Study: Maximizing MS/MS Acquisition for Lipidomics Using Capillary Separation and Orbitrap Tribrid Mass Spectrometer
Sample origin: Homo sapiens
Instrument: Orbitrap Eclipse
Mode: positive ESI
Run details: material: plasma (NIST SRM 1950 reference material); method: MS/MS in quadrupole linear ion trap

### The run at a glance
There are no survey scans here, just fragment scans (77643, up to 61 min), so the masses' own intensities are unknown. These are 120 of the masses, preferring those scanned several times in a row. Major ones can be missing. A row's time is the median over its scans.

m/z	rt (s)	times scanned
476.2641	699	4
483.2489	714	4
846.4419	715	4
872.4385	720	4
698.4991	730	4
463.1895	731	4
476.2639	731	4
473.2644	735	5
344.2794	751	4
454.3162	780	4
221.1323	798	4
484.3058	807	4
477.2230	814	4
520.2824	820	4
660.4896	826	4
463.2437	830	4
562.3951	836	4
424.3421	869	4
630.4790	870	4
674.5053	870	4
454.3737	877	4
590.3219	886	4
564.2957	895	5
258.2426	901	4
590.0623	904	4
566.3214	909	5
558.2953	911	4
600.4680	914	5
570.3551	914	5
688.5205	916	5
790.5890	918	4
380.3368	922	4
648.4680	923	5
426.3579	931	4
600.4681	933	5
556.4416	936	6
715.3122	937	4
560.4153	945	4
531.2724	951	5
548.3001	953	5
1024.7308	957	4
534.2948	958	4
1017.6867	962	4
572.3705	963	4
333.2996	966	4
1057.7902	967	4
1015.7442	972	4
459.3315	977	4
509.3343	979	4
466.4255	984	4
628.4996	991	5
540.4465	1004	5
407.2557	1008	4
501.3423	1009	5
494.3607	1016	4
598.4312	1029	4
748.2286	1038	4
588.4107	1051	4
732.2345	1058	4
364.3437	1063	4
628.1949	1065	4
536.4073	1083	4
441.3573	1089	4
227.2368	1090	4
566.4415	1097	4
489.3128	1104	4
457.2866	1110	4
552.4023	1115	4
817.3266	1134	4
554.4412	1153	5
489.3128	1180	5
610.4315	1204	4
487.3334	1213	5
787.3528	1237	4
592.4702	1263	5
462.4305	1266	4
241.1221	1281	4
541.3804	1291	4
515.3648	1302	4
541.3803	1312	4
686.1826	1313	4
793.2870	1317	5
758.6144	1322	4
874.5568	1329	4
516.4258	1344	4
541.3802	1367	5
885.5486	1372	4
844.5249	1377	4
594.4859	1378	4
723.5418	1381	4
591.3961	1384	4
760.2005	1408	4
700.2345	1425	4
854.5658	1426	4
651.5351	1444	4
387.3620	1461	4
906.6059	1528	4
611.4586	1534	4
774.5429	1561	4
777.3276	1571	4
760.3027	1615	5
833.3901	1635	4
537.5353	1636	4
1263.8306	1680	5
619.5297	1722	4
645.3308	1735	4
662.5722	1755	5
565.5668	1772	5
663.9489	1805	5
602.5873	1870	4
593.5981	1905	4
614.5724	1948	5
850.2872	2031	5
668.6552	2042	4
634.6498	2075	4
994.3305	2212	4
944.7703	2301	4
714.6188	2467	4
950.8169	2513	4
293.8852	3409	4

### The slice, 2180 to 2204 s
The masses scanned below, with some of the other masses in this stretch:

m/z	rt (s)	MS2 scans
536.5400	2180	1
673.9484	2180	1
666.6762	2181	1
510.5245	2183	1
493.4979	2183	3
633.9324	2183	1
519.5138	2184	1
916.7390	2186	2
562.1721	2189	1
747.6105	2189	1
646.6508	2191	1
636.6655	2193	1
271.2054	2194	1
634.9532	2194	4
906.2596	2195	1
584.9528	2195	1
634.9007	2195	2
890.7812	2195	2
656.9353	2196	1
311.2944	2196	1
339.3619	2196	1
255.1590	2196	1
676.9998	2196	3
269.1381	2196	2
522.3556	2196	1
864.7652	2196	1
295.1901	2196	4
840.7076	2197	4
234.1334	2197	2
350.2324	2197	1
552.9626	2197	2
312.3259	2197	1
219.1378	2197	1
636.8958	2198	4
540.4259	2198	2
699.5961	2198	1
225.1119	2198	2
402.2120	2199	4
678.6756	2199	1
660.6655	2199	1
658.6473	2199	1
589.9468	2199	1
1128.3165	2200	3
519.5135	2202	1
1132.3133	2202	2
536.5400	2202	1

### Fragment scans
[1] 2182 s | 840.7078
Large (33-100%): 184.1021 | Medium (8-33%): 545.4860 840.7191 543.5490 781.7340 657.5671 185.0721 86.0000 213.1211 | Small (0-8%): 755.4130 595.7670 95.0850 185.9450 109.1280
Fragments: 543.5490 C38H71O+, 95.0850 C7H11+. Tentative composition C53H94NO6+. Some main peaks are unassigned, so the spectrum may be mixed.

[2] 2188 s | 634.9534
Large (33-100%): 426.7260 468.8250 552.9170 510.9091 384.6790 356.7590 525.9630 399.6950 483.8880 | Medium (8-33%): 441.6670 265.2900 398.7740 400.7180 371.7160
Reads as inorganic or metal-containing ion. Estimated probability 0.65.

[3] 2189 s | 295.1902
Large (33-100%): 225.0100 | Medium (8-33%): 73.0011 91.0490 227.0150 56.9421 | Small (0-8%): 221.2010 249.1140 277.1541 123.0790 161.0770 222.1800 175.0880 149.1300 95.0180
Tentative composition C17H27O4+. Another ion of the same compound would help confirm this. Some main peaks are unassigned, so the spectrum may be mixed.

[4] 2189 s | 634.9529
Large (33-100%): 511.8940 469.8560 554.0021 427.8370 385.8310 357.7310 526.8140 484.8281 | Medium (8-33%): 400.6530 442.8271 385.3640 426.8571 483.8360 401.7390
Reads as inorganic or metal-containing ion. Estimated probability 0.65.

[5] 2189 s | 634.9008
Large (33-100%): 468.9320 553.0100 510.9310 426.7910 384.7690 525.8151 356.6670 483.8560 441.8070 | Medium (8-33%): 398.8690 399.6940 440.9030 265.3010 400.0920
Reads as inorganic or metal-containing ion. Estimated probability 0.65.

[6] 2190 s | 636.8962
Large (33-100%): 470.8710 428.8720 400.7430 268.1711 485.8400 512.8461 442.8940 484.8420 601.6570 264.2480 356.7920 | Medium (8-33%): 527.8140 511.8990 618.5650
Reads as inorganic or metal-containing ion. Estimated probability 0.65.

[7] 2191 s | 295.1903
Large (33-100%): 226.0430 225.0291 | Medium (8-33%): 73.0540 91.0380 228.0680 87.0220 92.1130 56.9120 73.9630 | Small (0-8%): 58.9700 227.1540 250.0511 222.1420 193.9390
Reads as siloxane background ion. This scan alone may not settle the call. Estimated probability 0.93.

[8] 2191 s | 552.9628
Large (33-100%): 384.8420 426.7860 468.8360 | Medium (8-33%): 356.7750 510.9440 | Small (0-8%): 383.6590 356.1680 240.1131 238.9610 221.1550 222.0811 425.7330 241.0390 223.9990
Reads as inorganic or metal-containing ion. This scan alone may not settle the call. Estimated probability 0.77.

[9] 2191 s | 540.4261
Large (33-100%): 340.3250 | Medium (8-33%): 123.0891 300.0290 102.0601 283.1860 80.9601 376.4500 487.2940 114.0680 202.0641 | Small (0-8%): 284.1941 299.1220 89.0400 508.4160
Tentative composition C31H58NO6+. Some main peaks are unassigned, so the spectrum may be mixed.

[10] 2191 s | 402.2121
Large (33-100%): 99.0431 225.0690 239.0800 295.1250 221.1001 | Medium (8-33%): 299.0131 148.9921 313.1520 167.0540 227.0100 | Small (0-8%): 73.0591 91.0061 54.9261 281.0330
Reads as siloxane background ion. This scan alone may not settle the call. Estimated probability 0.93.

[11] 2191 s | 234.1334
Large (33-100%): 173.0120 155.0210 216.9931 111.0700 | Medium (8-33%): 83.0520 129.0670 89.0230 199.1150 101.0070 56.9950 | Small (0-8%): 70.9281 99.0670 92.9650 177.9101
Tentative composition C10H20NO5+. This scan alone may not settle the call. Some main peaks are unassigned, so the spectrum may be mixed.

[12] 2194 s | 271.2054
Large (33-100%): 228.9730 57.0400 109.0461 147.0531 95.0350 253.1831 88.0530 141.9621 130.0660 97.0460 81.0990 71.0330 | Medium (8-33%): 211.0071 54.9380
No formula scored well. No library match.

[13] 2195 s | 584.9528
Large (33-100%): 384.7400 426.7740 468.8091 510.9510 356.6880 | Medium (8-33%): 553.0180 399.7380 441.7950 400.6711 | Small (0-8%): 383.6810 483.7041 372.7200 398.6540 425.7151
Reads as inorganic or metal-containing ion. Estimated probability 0.65.

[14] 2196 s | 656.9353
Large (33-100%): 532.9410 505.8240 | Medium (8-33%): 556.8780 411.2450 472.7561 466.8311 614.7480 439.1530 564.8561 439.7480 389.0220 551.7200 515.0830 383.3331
Reads as inorganic or metal-containing ion. Estimated probability 0.65.

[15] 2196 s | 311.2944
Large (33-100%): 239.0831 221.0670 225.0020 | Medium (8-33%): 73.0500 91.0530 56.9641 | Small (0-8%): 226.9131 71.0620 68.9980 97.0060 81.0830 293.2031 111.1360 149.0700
Tentative composition C20H39O2+. Some main peaks are unassigned, so the spectrum may be mixed.

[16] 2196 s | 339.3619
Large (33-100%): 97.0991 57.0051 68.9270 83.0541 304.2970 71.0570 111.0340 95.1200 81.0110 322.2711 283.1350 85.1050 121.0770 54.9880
No formula scored well. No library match.

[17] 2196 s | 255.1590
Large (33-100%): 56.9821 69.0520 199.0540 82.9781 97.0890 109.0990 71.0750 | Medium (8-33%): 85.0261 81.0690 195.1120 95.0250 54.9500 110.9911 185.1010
No formula scored well. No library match.

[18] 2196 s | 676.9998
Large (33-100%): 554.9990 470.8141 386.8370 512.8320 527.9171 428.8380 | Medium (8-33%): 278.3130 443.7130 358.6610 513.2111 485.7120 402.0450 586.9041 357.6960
Reads as inorganic or metal-containing ion. Estimated probability 0.65.

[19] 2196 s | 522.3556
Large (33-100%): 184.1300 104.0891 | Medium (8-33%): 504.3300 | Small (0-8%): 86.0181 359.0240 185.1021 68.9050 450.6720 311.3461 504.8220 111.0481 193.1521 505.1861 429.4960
Composition C26H53NO7P+; not identified further. This scan alone may not settle the call. Some main peaks are unassigned, so the spectrum may be mixed.

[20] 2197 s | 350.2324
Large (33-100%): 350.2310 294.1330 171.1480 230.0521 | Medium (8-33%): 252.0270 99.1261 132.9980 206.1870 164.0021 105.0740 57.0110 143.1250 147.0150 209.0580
Tentative composition C20H32NO4+. Some main peaks are unassigned, so the spectrum may be mixed.

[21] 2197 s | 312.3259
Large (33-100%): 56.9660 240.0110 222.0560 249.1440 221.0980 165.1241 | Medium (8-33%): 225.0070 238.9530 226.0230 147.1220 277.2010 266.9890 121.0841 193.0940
Tentative composition C20H42NO+. Possibly formed in the source. Some main peaks are unassigned, so the spectrum may be mixed.

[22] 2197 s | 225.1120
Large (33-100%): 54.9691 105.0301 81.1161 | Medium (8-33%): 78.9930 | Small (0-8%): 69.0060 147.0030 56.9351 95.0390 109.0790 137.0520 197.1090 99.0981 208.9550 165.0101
Composition C12H17O4+; not identified further. This scan alone may not settle the call. Some main peaks are unassigned, so the spectrum may be mixed.

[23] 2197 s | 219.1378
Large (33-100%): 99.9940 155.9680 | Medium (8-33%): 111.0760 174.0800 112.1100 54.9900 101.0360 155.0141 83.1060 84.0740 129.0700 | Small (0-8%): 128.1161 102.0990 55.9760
Neutral losses: C2H7N to 174.0800. No formula scored well. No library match.

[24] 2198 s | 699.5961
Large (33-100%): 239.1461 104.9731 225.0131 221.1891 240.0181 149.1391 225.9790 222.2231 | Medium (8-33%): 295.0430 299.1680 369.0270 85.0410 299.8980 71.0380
No formula scored well. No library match.

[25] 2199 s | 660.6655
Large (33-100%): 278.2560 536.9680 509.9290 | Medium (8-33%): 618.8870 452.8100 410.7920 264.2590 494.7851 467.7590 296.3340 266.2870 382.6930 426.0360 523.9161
Tentative composition C44H86NO2+. Some main peaks are unassigned, so the spectrum may be mixed.

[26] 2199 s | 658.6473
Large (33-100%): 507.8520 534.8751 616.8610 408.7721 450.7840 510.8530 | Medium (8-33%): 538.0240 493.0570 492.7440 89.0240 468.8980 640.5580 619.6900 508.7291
Reads as inorganic or metal-containing ion. Estimated probability 0.65.

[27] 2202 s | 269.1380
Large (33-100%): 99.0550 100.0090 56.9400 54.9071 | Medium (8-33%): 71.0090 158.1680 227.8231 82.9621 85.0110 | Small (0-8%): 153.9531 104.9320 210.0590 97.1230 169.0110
No formula scored well. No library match.

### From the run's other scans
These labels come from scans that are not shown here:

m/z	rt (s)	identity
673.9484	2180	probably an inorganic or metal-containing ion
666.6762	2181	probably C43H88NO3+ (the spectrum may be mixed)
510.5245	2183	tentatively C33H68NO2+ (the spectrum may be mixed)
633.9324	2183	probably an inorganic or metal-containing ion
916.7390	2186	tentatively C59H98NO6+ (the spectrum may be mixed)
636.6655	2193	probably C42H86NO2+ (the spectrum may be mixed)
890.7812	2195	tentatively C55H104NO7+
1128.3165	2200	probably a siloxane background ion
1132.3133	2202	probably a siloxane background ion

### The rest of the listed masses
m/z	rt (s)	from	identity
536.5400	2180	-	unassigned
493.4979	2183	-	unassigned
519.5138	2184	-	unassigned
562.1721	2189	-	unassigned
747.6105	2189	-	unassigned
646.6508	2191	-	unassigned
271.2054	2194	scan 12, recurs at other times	unassigned (perhaps background, or a peak's tail)
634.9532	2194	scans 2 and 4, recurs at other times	probably an inorganic or metal-containing ion (perhaps background, or a peak's tail)
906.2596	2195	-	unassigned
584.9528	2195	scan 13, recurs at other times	probably an inorganic or metal-containing ion (perhaps background, or a peak's tail)
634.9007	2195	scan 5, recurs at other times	probably an inorganic or metal-containing ion (perhaps background, or a peak's tail)
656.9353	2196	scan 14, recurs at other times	probably an inorganic or metal-containing ion (perhaps background, or a peak's tail)
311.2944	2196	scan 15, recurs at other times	tentatively C20H39O2+ (the spectrum may be mixed) (perhaps background, or a peak's tail)
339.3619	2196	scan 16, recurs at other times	unassigned (perhaps background, or a peak's tail)
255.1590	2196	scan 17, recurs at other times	unassigned (perhaps background, or a peak's tail)
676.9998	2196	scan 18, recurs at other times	probably an inorganic or metal-containing ion (perhaps background, or a peak's tail)
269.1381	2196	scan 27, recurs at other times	unassigned (perhaps background, or a peak's tail)
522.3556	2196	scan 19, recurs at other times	probably C26H53NO7P+ (the spectrum may be mixed) (perhaps background, or a peak's tail)
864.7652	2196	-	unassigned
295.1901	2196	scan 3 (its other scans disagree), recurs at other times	tentatively C17H27O4+ (the spectrum may be mixed) (perhaps background, or a peak's tail)
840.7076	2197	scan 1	tentatively C53H94NO6+ (the spectrum may be mixed)
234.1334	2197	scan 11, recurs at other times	tentatively C10H20NO5+ (the spectrum may be mixed) (perhaps background, or a peak's tail)
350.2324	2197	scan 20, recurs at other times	tentatively C20H32NO4+ (the spectrum may be mixed) (perhaps background, or a peak's tail)
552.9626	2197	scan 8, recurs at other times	probably an inorganic or metal-containing ion (perhaps background, or a peak's tail)
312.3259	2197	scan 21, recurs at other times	tentatively C20H42NO+ (the spectrum may be mixed) (perhaps background, or a peak's tail)
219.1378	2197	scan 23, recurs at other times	unassigned (perhaps background, or a peak's tail)
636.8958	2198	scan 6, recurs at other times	probably an inorganic or metal-containing ion (perhaps background, or a peak's tail)
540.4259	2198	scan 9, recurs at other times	tentatively C31H58NO6+ (the spectrum may be mixed) (perhaps background, or a peak's tail)
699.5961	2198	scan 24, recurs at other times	unassigned (perhaps background, or a peak's tail)
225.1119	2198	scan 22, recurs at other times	probably C12H17O4+ (the spectrum may be mixed) (perhaps background, or a peak's tail)
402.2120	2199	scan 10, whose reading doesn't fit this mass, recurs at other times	unassigned (perhaps background, or a peak's tail)
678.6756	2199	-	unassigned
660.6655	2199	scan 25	tentatively C44H86NO2+ (the spectrum may be mixed)
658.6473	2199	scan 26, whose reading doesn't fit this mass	unassigned
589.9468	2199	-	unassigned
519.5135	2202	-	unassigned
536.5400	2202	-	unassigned